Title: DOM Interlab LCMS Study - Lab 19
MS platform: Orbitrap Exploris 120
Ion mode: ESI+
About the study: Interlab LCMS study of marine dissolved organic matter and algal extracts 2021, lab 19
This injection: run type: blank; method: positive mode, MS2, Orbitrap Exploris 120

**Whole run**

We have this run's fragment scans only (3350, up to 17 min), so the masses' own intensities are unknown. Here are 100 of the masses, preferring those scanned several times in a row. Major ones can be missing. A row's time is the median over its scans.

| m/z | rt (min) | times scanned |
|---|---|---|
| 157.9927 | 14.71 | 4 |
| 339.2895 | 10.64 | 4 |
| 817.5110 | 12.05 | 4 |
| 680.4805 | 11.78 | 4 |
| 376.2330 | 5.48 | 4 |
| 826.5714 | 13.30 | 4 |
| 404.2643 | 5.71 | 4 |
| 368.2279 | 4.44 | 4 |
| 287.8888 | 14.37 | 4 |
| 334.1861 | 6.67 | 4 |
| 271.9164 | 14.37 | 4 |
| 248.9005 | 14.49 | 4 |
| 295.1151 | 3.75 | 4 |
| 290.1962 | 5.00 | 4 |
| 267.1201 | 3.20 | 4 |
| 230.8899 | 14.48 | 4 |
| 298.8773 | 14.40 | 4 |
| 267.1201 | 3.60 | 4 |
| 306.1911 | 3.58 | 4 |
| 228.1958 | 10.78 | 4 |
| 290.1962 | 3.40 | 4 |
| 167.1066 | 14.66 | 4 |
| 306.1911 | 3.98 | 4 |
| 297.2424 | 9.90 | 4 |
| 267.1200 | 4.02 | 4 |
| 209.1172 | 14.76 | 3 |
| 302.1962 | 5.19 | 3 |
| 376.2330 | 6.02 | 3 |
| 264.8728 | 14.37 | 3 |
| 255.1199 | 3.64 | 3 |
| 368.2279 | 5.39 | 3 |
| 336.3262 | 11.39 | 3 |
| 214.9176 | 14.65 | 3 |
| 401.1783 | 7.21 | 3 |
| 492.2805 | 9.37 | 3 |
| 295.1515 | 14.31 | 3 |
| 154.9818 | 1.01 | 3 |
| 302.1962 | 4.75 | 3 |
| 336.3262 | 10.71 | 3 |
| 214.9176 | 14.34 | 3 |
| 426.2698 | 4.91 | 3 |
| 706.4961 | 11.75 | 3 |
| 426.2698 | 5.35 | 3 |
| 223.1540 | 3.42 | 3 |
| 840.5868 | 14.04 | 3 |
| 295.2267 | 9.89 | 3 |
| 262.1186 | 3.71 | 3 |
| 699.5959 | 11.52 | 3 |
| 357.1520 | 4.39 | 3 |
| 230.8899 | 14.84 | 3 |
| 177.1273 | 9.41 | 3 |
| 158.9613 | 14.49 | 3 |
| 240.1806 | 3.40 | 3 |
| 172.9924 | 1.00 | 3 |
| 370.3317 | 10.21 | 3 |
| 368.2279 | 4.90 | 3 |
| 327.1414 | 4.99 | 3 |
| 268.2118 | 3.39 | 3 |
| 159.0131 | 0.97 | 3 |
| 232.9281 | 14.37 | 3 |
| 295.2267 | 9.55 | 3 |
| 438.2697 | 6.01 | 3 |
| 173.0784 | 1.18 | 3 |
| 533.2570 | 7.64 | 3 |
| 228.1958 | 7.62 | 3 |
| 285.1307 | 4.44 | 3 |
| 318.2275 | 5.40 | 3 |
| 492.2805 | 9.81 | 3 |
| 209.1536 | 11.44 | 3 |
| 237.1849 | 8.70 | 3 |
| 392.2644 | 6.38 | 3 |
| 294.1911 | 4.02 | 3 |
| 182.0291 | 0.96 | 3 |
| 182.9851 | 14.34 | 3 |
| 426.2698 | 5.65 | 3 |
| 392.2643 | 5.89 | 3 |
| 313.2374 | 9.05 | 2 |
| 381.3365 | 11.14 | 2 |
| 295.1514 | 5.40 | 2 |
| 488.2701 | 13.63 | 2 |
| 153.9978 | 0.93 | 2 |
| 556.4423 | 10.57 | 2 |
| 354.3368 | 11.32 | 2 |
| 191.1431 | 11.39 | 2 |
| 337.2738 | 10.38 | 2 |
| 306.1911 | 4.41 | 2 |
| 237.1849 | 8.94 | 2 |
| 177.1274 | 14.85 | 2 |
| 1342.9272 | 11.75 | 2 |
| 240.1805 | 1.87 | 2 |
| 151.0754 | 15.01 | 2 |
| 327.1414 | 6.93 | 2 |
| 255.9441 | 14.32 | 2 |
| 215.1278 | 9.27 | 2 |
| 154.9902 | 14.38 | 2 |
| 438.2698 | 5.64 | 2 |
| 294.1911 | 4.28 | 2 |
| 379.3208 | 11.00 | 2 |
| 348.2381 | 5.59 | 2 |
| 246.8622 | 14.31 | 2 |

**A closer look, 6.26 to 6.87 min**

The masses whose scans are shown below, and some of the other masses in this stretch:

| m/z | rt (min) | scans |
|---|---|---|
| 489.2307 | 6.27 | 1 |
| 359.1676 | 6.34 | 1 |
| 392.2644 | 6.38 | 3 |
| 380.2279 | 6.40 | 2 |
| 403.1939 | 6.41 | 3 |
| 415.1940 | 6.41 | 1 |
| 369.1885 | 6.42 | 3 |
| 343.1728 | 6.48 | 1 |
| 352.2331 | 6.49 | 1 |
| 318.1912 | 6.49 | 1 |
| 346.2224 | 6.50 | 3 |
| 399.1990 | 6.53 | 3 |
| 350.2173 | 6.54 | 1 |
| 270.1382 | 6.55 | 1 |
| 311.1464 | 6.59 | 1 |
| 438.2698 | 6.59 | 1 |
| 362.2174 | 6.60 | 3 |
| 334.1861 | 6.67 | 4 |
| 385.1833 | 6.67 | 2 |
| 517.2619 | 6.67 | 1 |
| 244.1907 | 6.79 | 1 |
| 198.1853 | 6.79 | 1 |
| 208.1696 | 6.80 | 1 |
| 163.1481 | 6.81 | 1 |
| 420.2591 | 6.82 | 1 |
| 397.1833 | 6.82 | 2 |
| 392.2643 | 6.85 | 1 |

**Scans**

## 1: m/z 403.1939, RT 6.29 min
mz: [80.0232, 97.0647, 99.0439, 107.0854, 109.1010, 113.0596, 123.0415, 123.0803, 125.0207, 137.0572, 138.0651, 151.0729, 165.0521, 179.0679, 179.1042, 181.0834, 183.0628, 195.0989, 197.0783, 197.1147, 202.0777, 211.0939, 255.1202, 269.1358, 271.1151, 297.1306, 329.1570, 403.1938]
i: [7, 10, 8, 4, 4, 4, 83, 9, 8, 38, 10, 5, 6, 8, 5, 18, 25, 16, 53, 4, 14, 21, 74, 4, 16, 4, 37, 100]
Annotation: Tentative composition C17H32NaO9+.
Fragment ions:
  m/z 97.0647 C6H9O+
  m/z 99.0439 C5H7O2+
  m/z 107.0854 C8H11+
  m/z 109.1010 C8H13+
  m/z 113.0596 C6H9O2+
  m/z 123.0415 C5H8NaO2+
  m/z 125.0207 C4H6NaO3+
  m/z 137.0572 C6H10NaO2+
  m/z 151.0729 C7H12NaO2+
  m/z 165.0521 C7H10NaO3+
  m/z 179.0679 C8H12NaO3+
  m/z 179.1042 C9H16NaO2+
  m/z 181.0834 C8H14NaO3+
  m/z 183.0628 C7H12NaO4+
  m/z 195.0989 C9H16NaO3+
  m/z 197.0783 C8H14NaO4+
  m/z 197.1147 C9H18NaO3+
  m/z 211.0939 C9H16NaO4+
  m/z 255.1202 C11H20NaO5+
  m/z 269.1358 C12H22NaO5+
  m/z 271.1151 C11H20NaO6+
  m/z 297.1306 C13H22NaO6+
  m/z 329.1570 C14H26NaO7+ loss of C3H6O2
  m/z 403.1938 precursor

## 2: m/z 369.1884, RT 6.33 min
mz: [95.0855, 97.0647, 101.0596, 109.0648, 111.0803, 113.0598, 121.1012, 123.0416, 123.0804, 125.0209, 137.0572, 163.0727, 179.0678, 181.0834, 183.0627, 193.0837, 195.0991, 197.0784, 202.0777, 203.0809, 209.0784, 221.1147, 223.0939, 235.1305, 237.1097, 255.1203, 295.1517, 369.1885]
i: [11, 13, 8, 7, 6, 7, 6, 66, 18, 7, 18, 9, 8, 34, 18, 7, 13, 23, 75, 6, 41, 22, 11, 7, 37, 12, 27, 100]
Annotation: C17H30NaO7+; most likely C17H30O7 as [M+Na]+. No structure assigned.
Fragment ions:
  m/z 95.0855 C7H11+
  m/z 97.0647 C6H9O+
  m/z 101.0596 C5H9O2+
  m/z 109.0648 C7H9O+
  m/z 111.0803 C7H11O+
  m/z 113.0598 C6H9O2+
  m/z 123.0416 C5H8NaO2+
  m/z 125.0209 C4H6NaO3+
  m/z 137.0572 C6H10NaO2+
  m/z 163.0727 C8H12NaO2+
  m/z 179.0678 C8H12NaO3+
  m/z 181.0834 C8H14NaO3+
  m/z 183.0627 C7H12NaO4+
  m/z 193.0837 C9H14NaO3+
  m/z 195.0991 C9H16NaO3+
  m/z 197.0784 C8H14NaO4+
  m/z 209.0784 C9H14NaO4+
  m/z 221.1147 C11H18NaO3+
  m/z 223.0939 C10H16NaO4+
  m/z 235.1305 C12H20NaO3+
  m/z 237.1097 C11H18NaO4+
  m/z 255.1203 C11H20NaO5+
  m/z 295.1517 C14H24NaO5+ loss of C3H6O2
  m/z 369.1885 precursor

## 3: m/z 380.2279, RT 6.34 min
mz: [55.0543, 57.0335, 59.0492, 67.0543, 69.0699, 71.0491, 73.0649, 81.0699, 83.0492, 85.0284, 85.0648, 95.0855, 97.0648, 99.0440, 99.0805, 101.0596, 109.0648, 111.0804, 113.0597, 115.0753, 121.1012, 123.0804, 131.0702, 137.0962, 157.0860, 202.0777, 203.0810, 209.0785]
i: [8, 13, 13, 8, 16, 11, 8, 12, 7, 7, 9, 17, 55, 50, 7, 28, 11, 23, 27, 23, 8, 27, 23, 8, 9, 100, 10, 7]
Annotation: C17H34NO8+; most likely C17H30O8 as [M+NH4]+. No structure assigned.
Fragment ions:
  m/z 55.0543 C4H7+
  m/z 57.0335 C3H5O+
  m/z 59.0492 C3H7O+
  m/z 67.0543 C5H7+
  m/z 69.0699 C5H9+
  m/z 71.0491 C4H7O+
  m/z 73.0649 C4H9O+
  m/z 81.0699 C6H9+
  m/z 83.0492 C5H7O+
  m/z 85.0284 C4H5O2+
  m/z 85.0648 C5H9O+
  m/z 95.0855 C7H11+
  m/z 97.0648 C6H9O+
  m/z 99.0440 C5H7O2+
  m/z 99.0805 C6H11O+
  m/z 101.0596 C5H9O2+
  m/z 109.0648 C7H9O+
  m/z 111.0804 C7H11O+
  m/z 113.0597 C6H9O2+
  m/z 115.0753 C6H11O2+
  m/z 131.0702 C6H11O3+
  m/z 157.0860 C8H13O3+

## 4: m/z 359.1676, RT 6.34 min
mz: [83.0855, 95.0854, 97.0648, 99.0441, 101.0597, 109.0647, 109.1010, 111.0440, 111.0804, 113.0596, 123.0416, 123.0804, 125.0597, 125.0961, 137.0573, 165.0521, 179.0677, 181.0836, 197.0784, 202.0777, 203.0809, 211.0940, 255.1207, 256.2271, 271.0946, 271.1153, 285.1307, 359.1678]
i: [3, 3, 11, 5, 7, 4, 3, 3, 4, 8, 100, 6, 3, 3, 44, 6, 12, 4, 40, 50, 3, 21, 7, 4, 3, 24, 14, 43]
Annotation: Tentative composition C15H28NaO8+. Another ion of the same compound would help confirm this.
Fragment ions:
  m/z 97.0648 C6H9O+
  m/z 99.0441 C5H7O2+
  m/z 101.0597 C5H9O2+
  m/z 109.0647 C7H9O+
  m/z 113.0596 C6H9O2+
  m/z 123.0416 C5H8NaO2+
  m/z 137.0573 C6H10NaO2+
  m/z 165.0521 C7H10NaO3+
  m/z 179.0677 C8H12NaO3+
  m/z 197.0784 C8H14NaO4+
  m/z 211.0940 C9H16NaO4+
  m/z 255.1207 C11H20NaO5+
  m/z 271.1153 C11H20NaO6+ loss of C4H8O2
  m/z 285.1307 C12H22NaO6+ loss of C3H6O2
  m/z 359.1678 precursor

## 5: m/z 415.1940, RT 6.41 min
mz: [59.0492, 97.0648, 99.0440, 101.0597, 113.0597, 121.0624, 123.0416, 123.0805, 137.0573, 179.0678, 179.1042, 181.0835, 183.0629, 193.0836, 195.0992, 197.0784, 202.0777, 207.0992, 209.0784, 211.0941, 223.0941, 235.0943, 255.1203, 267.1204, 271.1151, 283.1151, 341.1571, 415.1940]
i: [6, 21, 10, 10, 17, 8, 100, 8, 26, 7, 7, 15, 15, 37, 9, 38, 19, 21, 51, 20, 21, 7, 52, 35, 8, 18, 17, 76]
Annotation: C18H32NaO9+; most likely C18H32O9 as [M+Na]+. No structure assigned.
Fragment ions:
  m/z 59.0492 C3H7O+
  m/z 97.0648 C6H9O+
  m/z 99.0440 C5H7O2+
  m/z 101.0597 C5H9O2+
  m/z 113.0597 C6H9O2+
  m/z 121.0624 C6H10NaO+
  m/z 123.0416 C5H8NaO2+
  m/z 137.0573 C6H10NaO2+
  m/z 179.0678 C8H12NaO3+
  m/z 179.1042 C9H16NaO2+
  m/z 181.0835 C8H14NaO3+
  m/z 183.0629 C7H12NaO4+
  m/z 193.0836 C9H14NaO3+
  m/z 195.0992 C9H16NaO3+
  m/z 197.0784 C8H14NaO4+
  m/z 207.0992 C10H16NaO3+
  m/z 209.0784 C9H14NaO4+
  m/z 211.0941 C9H16NaO4+
  m/z 223.0941 C10H16NaO4+
  m/z 235.0943 C11H16NaO4+
  m/z 255.1203 C11H20NaO5+
  m/z 267.1204 C12H20NaO5+
  m/z 271.1151 C11H20NaO6+
  m/z 283.1151 C12H20NaO6+
  m/z 341.1571 C15H26NaO7+ loss of C3H6O2
  m/z 415.1940 precursor

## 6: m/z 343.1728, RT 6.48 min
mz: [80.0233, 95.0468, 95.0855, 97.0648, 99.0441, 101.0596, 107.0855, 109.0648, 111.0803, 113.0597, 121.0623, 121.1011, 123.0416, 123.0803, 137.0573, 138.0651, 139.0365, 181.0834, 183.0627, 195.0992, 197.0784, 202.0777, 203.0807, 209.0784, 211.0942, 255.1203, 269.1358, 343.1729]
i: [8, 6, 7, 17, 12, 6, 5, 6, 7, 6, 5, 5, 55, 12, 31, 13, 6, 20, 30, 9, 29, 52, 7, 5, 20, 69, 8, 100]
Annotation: Tentative composition C15H28NaO7+.
Fragment ions:
  m/z 95.0468 C4H8NaO+
  m/z 95.0855 C7H11+
  m/z 97.0648 C6H9O+
  m/z 99.0441 C5H7O2+
  m/z 101.0596 C5H9O2+
  m/z 107.0855 C8H11+
  m/z 109.0648 C7H9O+
  m/z 111.0803 C7H11O+
  m/z 113.0597 C6H9O2+
  m/z 121.0623 C6H10NaO+
  m/z 123.0416 C5H8NaO2+
  m/z 137.0573 C6H10NaO2+
  m/z 139.0365 C5H8NaO3+
  m/z 181.0834 C8H14NaO3+
  m/z 183.0627 C7H12NaO4+
  m/z 195.0992 C9H16NaO3+
  m/z 197.0784 C8H14NaO4+
  m/z 209.0784 C9H14NaO4+
  m/z 211.0942 C9H16NaO4+
  m/z 255.1203 C11H20NaO5+ loss of C4H8O2
  m/z 269.1358 C12H22NaO5+ loss of C3H6O2
  m/z 343.1729 precursor

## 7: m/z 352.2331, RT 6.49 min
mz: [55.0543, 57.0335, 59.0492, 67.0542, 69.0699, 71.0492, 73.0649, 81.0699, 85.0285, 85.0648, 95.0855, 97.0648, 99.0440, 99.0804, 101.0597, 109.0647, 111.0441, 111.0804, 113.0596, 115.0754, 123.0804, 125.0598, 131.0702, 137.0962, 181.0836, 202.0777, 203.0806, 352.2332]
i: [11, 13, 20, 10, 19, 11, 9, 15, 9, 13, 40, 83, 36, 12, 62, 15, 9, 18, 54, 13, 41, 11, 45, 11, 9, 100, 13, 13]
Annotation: C16H34NO7+; most likely C16H30O7 as [M+NH4]+. No structure assigned. Class: Organooxygen compounds.
Fragment ions:
  m/z 55.0543 C4H7+
  m/z 57.0335 C3H5O+
  m/z 59.0492 C3H7O+
  m/z 67.0542 C5H7+
  m/z 69.0699 C5H9+
  m/z 71.0492 C4H7O+
  m/z 73.0649 C4H9O+
  m/z 81.0699 C6H9+
  m/z 85.0285 C4H5O2+
  m/z 85.0648 C5H9O+
  m/z 95.0855 C7H11+
  m/z 97.0648 C6H9O+
  m/z 99.0440 C5H7O2+
  m/z 99.0804 C6H11O+
  m/z 101.0597 C5H9O2+
  m/z 109.0647 C7H9O+
  m/z 111.0441 C6H7O2+
  m/z 111.0804 C7H11O+
  m/z 113.0596 C6H9O2+
  m/z 115.0754 C6H11O2+
  m/z 125.0598 C7H9O2+
  m/z 131.0702 C6H11O3+
  m/z 352.2332 precursor

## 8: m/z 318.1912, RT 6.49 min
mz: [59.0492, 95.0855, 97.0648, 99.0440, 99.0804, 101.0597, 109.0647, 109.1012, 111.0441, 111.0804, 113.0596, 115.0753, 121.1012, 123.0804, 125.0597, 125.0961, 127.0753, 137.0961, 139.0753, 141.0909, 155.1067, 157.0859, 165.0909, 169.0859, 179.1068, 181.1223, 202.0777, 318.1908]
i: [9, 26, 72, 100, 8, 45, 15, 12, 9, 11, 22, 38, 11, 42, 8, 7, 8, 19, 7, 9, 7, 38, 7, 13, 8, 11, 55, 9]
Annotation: Tentative composition C15H28NO6+. This spectrum alone may not be enough to confirm it.
Fragment ions:
  m/z 59.0492 C3H7O+
  m/z 95.0855 C7H11+
  m/z 97.0648 C6H9O+
  m/z 99.0440 C5H7O2+
  m/z 99.0804 C6H11O+
  m/z 101.0597 C5H9O2+
  m/z 109.0647 C7H9O+
  m/z 109.1012 C8H13+
  m/z 111.0441 C6H7O2+
  m/z 111.0804 C7H11O+
  m/z 113.0596 C6H9O2+
  m/z 115.0753 C6H11O2+
  m/z 125.0597 C7H9O2+
  m/z 127.0753 C7H11O2+
  m/z 139.0753 C8H11O2+
  m/z 141.0909 C8H13O2+
  m/z 155.1067 C9H15O2+
  m/z 157.0859 C8H13O3+
  m/z 165.0909 C10H13O2+
  m/z 169.0859 C9H13O3+
  m/z 181.1223 C11H17O2+
  m/z 318.1908 precursor

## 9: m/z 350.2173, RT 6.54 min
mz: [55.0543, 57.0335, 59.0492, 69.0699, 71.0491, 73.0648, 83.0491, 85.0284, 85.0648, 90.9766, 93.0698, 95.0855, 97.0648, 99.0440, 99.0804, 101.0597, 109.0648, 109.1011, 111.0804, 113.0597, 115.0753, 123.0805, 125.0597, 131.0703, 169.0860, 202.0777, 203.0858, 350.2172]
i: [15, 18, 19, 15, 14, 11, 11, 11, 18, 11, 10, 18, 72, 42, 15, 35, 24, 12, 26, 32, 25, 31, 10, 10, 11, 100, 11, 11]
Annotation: C16H32NO7+; most likely C16H28O7 as [M+NH4]+. No structure assigned.
Fragment ions:
  m/z 55.0543 C4H7+
  m/z 57.0335 C3H5O+
  m/z 59.0492 C3H7O+
  m/z 69.0699 C5H9+
  m/z 71.0491 C4H7O+
  m/z 73.0648 C4H9O+
  m/z 83.0491 C5H7O+
  m/z 85.0284 C4H5O2+
  m/z 85.0648 C5H9O+
  m/z 93.0698 C7H9+
  m/z 95.0855 C7H11+
  m/z 97.0648 C6H9O+
  m/z 99.0440 C5H7O2+
  m/z 99.0804 C6H11O+
  m/z 101.0597 C5H9O2+
  m/z 109.0648 C7H9O+
  m/z 109.1011 C8H13+
  m/z 111.0804 C7H11O+
  m/z 113.0597 C6H9O2+
  m/z 115.0753 C6H11O2+
  m/z 125.0597 C7H9O2+
  m/z 131.0703 C6H11O3+
  m/z 169.0860 C9H13O3+
  m/z 350.2172 precursor

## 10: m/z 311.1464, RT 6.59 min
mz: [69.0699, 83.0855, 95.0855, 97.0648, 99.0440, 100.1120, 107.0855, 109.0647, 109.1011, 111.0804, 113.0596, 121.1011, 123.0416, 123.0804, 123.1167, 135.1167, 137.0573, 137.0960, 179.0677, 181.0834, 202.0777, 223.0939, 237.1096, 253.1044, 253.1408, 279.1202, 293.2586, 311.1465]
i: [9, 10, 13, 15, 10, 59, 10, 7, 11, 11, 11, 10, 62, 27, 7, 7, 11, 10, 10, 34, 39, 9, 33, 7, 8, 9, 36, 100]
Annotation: Tentative composition C14H24NaO6+. Another ion of the same compound would help confirm this.
Fragment ions:
  m/z 69.0699 C5H9+
  m/z 83.0855 C6H11+
  m/z 95.0855 C7H11+
  m/z 97.0648 C6H9O+
  m/z 99.0440 C5H7O2+
  m/z 107.0855 C8H11+
  m/z 109.0647 C7H9O+
  m/z 109.1011 C8H13+
  m/z 111.0804 C7H11O+
  m/z 113.0596 C6H9O2+
  m/z 123.0416 C5H8NaO2+
  m/z 135.1167 C10H15+
  m/z 137.0573 C6H10NaO2+
  m/z 179.0677 C8H12NaO3+
  m/z 181.0834 C8H14NaO3+
  m/z 223.0939 C10H16NaO4+ loss of C4H8O2
  m/z 237.1096 C11H18NaO4+ loss of C3H6O2
  m/z 253.1044 C11H18NaO5+ loss of C3H6O
  m/z 253.1408 C12H22NaO4+ loss of C2H2O2
  m/z 279.1202 C13H20NaO5+ loss of CH4O
  m/z 311.1465 precursor

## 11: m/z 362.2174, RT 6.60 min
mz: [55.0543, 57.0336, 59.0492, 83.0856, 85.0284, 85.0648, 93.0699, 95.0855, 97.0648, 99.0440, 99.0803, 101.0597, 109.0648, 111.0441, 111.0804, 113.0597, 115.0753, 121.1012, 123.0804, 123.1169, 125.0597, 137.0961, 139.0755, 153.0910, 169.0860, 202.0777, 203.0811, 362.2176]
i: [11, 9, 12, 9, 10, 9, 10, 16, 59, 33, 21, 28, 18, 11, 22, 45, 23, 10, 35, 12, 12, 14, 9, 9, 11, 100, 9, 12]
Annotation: C17H32NO7+; most likely C17H28O7 as [M+NH4]+. No structure assigned. This scan alone may not settle the call.
Fragment ions:
  m/z 55.0543 C4H7+
  m/z 57.0336 C3H5O+
  m/z 59.0492 C3H7O+
  m/z 83.0856 C6H11+
  m/z 85.0284 C4H5O2+
  m/z 85.0648 C5H9O+
  m/z 93.0699 C7H9+
  m/z 95.0855 C7H11+
  m/z 97.0648 C6H9O+
  m/z 99.0440 C5H7O2+
  m/z 99.0803 C6H11O+
  m/z 101.0597 C5H9O2+
  m/z 109.0648 C7H9O+
  m/z 111.0441 C6H7O2+
  m/z 111.0804 C7H11O+
  m/z 113.0597 C6H9O2+
  m/z 115.0753 C6H11O2+
  m/z 125.0597 C7H9O2+
  m/z 139.0755 C8H11O2+
  m/z 153.0910 C9H13O2+
  m/z 169.0860 C9H13O3+
  m/z 362.2176 precursor

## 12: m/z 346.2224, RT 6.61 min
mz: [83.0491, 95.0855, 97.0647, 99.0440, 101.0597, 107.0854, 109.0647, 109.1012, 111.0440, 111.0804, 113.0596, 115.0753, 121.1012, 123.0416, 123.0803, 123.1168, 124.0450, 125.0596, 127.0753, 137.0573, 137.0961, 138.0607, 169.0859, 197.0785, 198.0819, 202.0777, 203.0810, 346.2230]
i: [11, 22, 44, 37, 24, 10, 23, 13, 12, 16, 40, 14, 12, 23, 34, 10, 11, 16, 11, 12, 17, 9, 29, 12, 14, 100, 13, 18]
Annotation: Ion formula C17H32NO6+; adduct and structure open. Another ion of the same compound would help confirm this.
Fragment ions:
  m/z 83.0491 C5H7O+
  m/z 95.0855 C7H11+
  m/z 97.0647 C6H9O+
  m/z 99.0440 C5H7O2+
  m/z 101.0597 C5H9O2+
  m/z 107.0854 C8H11+
  m/z 109.0647 C7H9O+
  m/z 109.1012 C8H13+
  m/z 111.0440 C6H7O2+
  m/z 111.0804 C7H11O+
  m/z 113.0596 C6H9O2+
  m/z 115.0753 C6H11O2+
  m/z 125.0596 C7H9O2+
  m/z 127.0753 C7H11O2+
  m/z 169.0859 C9H13O3+
  m/z 346.2230 precursor

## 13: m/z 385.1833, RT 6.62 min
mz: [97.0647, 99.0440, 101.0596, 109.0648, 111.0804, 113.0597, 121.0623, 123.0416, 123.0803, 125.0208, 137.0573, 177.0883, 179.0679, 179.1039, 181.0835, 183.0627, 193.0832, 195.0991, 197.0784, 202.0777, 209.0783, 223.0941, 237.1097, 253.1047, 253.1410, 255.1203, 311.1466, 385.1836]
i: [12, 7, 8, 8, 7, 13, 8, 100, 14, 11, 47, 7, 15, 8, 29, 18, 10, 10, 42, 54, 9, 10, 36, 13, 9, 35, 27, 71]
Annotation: Tentative composition C17H30NaO8+.
Fragment ions:
  m/z 97.0647 C6H9O+
  m/z 99.0440 C5H7O2+
  m/z 101.0596 C5H9O2+
  m/z 109.0648 C7H9O+
  m/z 111.0804 C7H11O+
  m/z 113.0597 C6H9O2+
  m/z 121.0623 C6H10NaO+
  m/z 123.0416 C5H8NaO2+
  m/z 125.0208 C4H6NaO3+
  m/z 137.0573 C6H10NaO2+
  m/z 177.0883 C9H14NaO2+
  m/z 179.0679 C8H12NaO3+
  m/z 179.1039 C9H16NaO2+
  m/z 181.0835 C8H14NaO3+
  m/z 183.0627 C7H12NaO4+
  m/z 193.0832 C9H14NaO3+
  m/z 195.0991 C9H16NaO3+
  m/z 197.0784 C8H14NaO4+
  m/z 209.0783 C9H14NaO4+
  m/z 223.0941 C10H16NaO4+
  m/z 237.1097 C11H18NaO4+
  m/z 253.1047 C11H18NaO5+
  m/z 253.1410 C12H22NaO4+
  m/z 255.1203 C11H20NaO5+
  m/z 311.1466 C14H24NaO6+ loss of C3H6O2
  m/z 385.1836 precursor

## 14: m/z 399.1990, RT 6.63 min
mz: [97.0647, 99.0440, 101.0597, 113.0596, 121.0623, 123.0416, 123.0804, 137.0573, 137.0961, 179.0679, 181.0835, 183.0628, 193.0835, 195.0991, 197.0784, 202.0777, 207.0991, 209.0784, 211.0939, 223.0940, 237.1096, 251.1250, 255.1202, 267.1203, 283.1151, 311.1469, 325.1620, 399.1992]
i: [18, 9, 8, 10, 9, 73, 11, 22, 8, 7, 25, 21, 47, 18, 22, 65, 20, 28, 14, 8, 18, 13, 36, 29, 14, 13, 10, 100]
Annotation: C18H32NaO8+; most likely C18H32O8 as [M+Na]+. No structure assigned.
Fragment ions:
  m/z 97.0647 C6H9O+
  m/z 99.0440 C5H7O2+
  m/z 101.0597 C5H9O2+
  m/z 113.0596 C6H9O2+
  m/z 121.0623 C6H10NaO+
  m/z 123.0416 C5H8NaO2+
  m/z 137.0573 C6H10NaO2+
  m/z 179.0679 C8H12NaO3+
  m/z 181.0835 C8H14NaO3+
  m/z 183.0628 C7H12NaO4+
  m/z 193.0835 C9H14NaO3+
  m/z 195.0991 C9H16NaO3+
  m/z 197.0784 C8H14NaO4+
  m/z 207.0991 C10H16NaO3+
  m/z 209.0784 C9H14NaO4+
  m/z 211.0939 C9H16NaO4+
  m/z 223.0940 C10H16NaO4+
  m/z 237.1096 C11H18NaO4+
  m/z 251.1250 C12H20NaO4+
  m/z 255.1202 C11H20NaO5+
  m/z 267.1203 C12H20NaO5+
  m/z 283.1151 C12H20NaO6+
  m/z 311.1469 C14H24NaO6+ loss of C4H8O2
  m/z 325.1620 C15H26NaO6+ loss of C3H6O2
  m/z 399.1992 precursor

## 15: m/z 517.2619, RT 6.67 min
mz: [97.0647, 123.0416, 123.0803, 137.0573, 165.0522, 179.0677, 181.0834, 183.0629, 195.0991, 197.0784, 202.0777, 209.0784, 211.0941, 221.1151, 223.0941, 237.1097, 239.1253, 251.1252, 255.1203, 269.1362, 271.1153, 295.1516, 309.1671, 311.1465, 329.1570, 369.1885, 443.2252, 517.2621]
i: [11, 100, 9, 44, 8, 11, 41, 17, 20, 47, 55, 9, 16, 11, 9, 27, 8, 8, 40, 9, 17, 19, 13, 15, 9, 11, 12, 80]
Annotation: Fragments with one fitting formula: 97.0647 C6H9O+. Candidate ion formulas, none certain: C23H42NaO11+ 0.34. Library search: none.

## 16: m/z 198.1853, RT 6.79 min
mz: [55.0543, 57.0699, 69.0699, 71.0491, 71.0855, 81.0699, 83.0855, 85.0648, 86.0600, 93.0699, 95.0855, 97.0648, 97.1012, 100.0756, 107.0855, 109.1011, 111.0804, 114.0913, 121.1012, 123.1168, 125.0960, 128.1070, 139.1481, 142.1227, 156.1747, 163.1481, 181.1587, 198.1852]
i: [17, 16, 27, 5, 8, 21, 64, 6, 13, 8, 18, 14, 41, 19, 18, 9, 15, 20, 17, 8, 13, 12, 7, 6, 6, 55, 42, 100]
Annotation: Ion formula C12H24NO+; adduct and structure open.
Fragment ions:
  m/z 55.0543 C4H7+
  m/z 57.0699 C4H9+
  m/z 69.0699 C5H9+
  m/z 71.0491 C4H7O+
  m/z 71.0855 C5H11+
  m/z 81.0699 C6H9+
  m/z 83.0855 C6H11+
  m/z 85.0648 C5H9O+
  m/z 86.0600 C4H8NO+
  m/z 93.0699 C7H9+
  m/z 95.0855 C7H11+
  m/z 97.0648 C6H9O+
  m/z 97.1012 C7H13+
  m/z 100.0756 C5H10NO+ loss of C7H14
  m/z 107.0855 C8H11+
  m/z 109.1011 C8H13+ loss of C4H11NO
  m/z 111.0804 C7H11O+ loss of C5H13N
  m/z 114.0913 C6H12NO+ loss of C6H12
  m/z 128.1070 C7H14NO+ loss of C5H10
  m/z 139.1481 C10H19+ loss of C2H5NO
  m/z 142.1227 C8H16NO+ loss of C4H8
  m/z 156.1747 C10H22N+ loss of C2H2O
  m/z 163.1481 C12H19+ loss of H2O + NH3
  m/z 181.1587 C12H21O+ loss of NH3
  m/z 198.1852 precursor

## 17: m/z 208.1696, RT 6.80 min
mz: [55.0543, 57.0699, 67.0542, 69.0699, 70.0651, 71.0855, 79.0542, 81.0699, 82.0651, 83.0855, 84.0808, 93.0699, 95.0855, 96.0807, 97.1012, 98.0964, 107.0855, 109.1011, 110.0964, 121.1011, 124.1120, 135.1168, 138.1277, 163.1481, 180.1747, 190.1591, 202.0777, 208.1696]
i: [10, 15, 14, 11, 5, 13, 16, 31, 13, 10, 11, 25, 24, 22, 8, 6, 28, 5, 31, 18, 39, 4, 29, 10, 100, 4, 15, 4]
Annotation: Ion formula C13H22NO+; adduct and structure open.
Fragment ions:
  m/z 55.0543 C4H7+
  m/z 57.0699 C4H9+
  m/z 67.0542 C5H7+
  m/z 69.0699 C5H9+
  m/z 70.0651 C4H8N+
  m/z 71.0855 C5H11+
  m/z 79.0542 C6H7+
  m/z 81.0699 C6H9+
  m/z 82.0651 C5H8N+
  m/z 83.0855 C6H11+
  m/z 84.0808 C5H10N+
  m/z 93.0699 C7H9+
  m/z 95.0855 C7H11+
  m/z 96.0807 C6H10N+
  m/z 97.1012 C7H13+
  m/z 98.0964 C6H12N+
  m/z 107.0855 C8H11+
  m/z 109.1011 C8H13+ loss of C5H9NO
  m/z 110.0964 C7H12N+ loss of C6H10O
  m/z 124.1120 C8H14N+ loss of C5H8O
  m/z 135.1168 C10H15+ loss of C3H7NO
  m/z 138.1277 C9H16N+ loss of C4H6O
  m/z 163.1481 C12H19+ loss of CH3NO
  m/z 180.1747 C12H22N+ loss of CO
  m/z 190.1591 C13H20N+ loss of H2O
  m/z 208.1696 precursor

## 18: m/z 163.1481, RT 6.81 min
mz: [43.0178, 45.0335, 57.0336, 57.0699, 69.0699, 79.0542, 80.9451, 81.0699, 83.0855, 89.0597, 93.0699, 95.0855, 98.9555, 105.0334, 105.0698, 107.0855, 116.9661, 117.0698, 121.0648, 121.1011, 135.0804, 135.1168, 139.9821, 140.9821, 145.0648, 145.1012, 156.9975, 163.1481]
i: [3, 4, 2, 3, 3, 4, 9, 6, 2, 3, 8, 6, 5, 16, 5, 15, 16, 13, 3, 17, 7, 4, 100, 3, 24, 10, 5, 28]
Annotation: Tentative composition C12H19+. Another ion of the same compound would help confirm this. Much of the strong signal is not assigned to this ion.

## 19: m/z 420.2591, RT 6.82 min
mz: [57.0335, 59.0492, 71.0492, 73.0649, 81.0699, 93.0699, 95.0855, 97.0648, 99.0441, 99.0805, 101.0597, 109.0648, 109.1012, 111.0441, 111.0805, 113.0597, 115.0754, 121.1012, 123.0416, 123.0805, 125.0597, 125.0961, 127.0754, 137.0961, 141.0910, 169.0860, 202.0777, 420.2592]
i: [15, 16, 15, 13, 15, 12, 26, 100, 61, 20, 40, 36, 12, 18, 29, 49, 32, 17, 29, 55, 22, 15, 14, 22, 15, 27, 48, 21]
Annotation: C20H38NO8+; most likely C20H34O8 as [M+NH4]+. No structure assigned.
Fragment ions:
  m/z 57.0335 C3H5O+
  m/z 59.0492 C3H7O+
  m/z 71.0492 C4H7O+
  m/z 73.0649 C4H9O+
  m/z 81.0699 C6H9+
  m/z 93.0699 C7H9+
  m/z 95.0855 C7H11+
  m/z 97.0648 C6H9O+
  m/z 99.0441 C5H7O2+
  m/z 99.0805 C6H11O+
  m/z 101.0597 C5H9O2+
  m/z 109.0648 C7H9O+
  m/z 109.1012 C8H13+
  m/z 111.0441 C6H7O2+
  m/z 111.0805 C7H11O+
  m/z 113.0597 C6H9O2+
  m/z 115.0754 C6H11O2+
  m/z 125.0597 C7H9O2+
  m/z 127.0754 C7H11O2+
  m/z 141.0910 C8H13O2+
  m/z 169.0860 C9H13O3+
  m/z 420.2592 precursor

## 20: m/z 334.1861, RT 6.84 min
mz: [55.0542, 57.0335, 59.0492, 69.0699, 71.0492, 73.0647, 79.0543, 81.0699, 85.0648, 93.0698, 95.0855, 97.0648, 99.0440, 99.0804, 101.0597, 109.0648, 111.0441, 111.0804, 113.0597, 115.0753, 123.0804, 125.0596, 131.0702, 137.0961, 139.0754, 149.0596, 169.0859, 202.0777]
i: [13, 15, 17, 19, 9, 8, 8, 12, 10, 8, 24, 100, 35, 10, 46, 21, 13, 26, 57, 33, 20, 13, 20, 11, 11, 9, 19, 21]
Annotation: C15H28NO7+; most likely C15H24O7 as [M+NH4]+. No structure assigned.
Fragment ions:
  m/z 55.0542 C4H7+
  m/z 57.0335 C3H5O+
  m/z 59.0492 C3H7O+
  m/z 69.0699 C5H9+
  m/z 71.0492 C4H7O+
  m/z 73.0647 C4H9O+
  m/z 79.0543 C6H7+
  m/z 81.0699 C6H9+
  m/z 85.0648 C5H9O+
  m/z 93.0698 C7H9+
  m/z 95.0855 C7H11+
  m/z 97.0648 C6H9O+
  m/z 99.0440 C5H7O2+
  m/z 99.0804 C6H11O+
  m/z 101.0597 C5H9O2+
  m/z 109.0648 C7H9O+
  m/z 111.0441 C6H7O2+
  m/z 111.0804 C7H11O+
  m/z 113.0597 C6H9O2+
  m/z 115.0753 C6H11O2+
  m/z 125.0596 C7H9O2+
  m/z 131.0702 C6H11O3+
  m/z 139.0754 C8H11O2+
  m/z 149.0596 C9H9O2+
  m/z 169.0859 C9H13O3+

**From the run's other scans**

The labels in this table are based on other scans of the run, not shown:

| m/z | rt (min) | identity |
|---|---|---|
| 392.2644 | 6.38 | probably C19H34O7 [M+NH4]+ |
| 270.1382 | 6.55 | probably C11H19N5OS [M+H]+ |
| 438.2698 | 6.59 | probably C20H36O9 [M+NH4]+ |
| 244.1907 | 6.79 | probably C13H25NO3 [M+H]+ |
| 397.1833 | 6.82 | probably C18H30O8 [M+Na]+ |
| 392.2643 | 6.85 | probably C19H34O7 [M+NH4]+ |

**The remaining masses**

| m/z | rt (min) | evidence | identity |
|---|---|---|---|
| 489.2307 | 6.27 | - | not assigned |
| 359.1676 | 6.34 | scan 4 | tentatively C15H28NaO8+ |
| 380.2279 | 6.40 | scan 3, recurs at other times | probably C17H30O8 [M+NH4]+ (perhaps background, or a peak's tail) |
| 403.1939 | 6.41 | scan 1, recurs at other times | tentatively C17H32NaO9+ (perhaps background, or a peak's tail) |
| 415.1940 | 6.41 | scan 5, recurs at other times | probably C18H32O9 [M+Na]+ (perhaps background, or a peak's tail) |
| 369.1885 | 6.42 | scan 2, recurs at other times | probably C17H30O7 [M+Na]+ (perhaps background, or a peak's tail) |
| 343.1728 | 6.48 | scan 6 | tentatively C15H28NaO7+ |
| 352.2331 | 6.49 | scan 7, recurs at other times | probably C16H30O7 [M+NH4]+ (perhaps background, or a peak's tail) |
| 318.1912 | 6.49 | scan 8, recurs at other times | tentatively C15H28NO6+ (perhaps background, or a peak's tail) |
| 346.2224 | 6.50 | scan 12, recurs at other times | probably C17H32NO6+ (perhaps background, or a peak's tail) |
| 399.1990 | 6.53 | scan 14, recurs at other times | probably C18H32O8 [M+Na]+ (perhaps background, or a peak's tail) |
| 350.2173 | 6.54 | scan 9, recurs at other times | probably C16H28O7 [M+NH4]+ (perhaps background, or a peak's tail) |
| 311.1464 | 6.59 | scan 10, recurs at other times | tentatively C14H24NaO6+ (perhaps background, or a peak's tail) |
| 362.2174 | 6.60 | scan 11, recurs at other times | probably C17H28O7 [M+NH4]+ (perhaps background, or a peak's tail) |
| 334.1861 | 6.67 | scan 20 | probably C15H24O7 [M+NH4]+ |
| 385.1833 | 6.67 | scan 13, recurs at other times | tentatively C17H30NaO8+ (perhaps background, or a peak's tail) |
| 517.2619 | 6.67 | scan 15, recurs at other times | not assigned (perhaps background, or a peak's tail) |
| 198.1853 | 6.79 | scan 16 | C12H24NO+ |
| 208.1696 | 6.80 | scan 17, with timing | probably [M+H-2H2O]+ of the molecule that gives 244.1907 (C13H25NO3) |
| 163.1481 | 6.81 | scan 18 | tentatively C12H19+ (the spectrum may be mixed) |
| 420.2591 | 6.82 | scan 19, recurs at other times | probably C20H34O8 [M+NH4]+ (perhaps background, or a peak's tail) |

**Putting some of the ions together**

- At 6.79 min, 2 masses probably come from one molecule, C13H25NO3: 244.1907 [M+H]+ and 208.1696 [M+H-2H2O]+.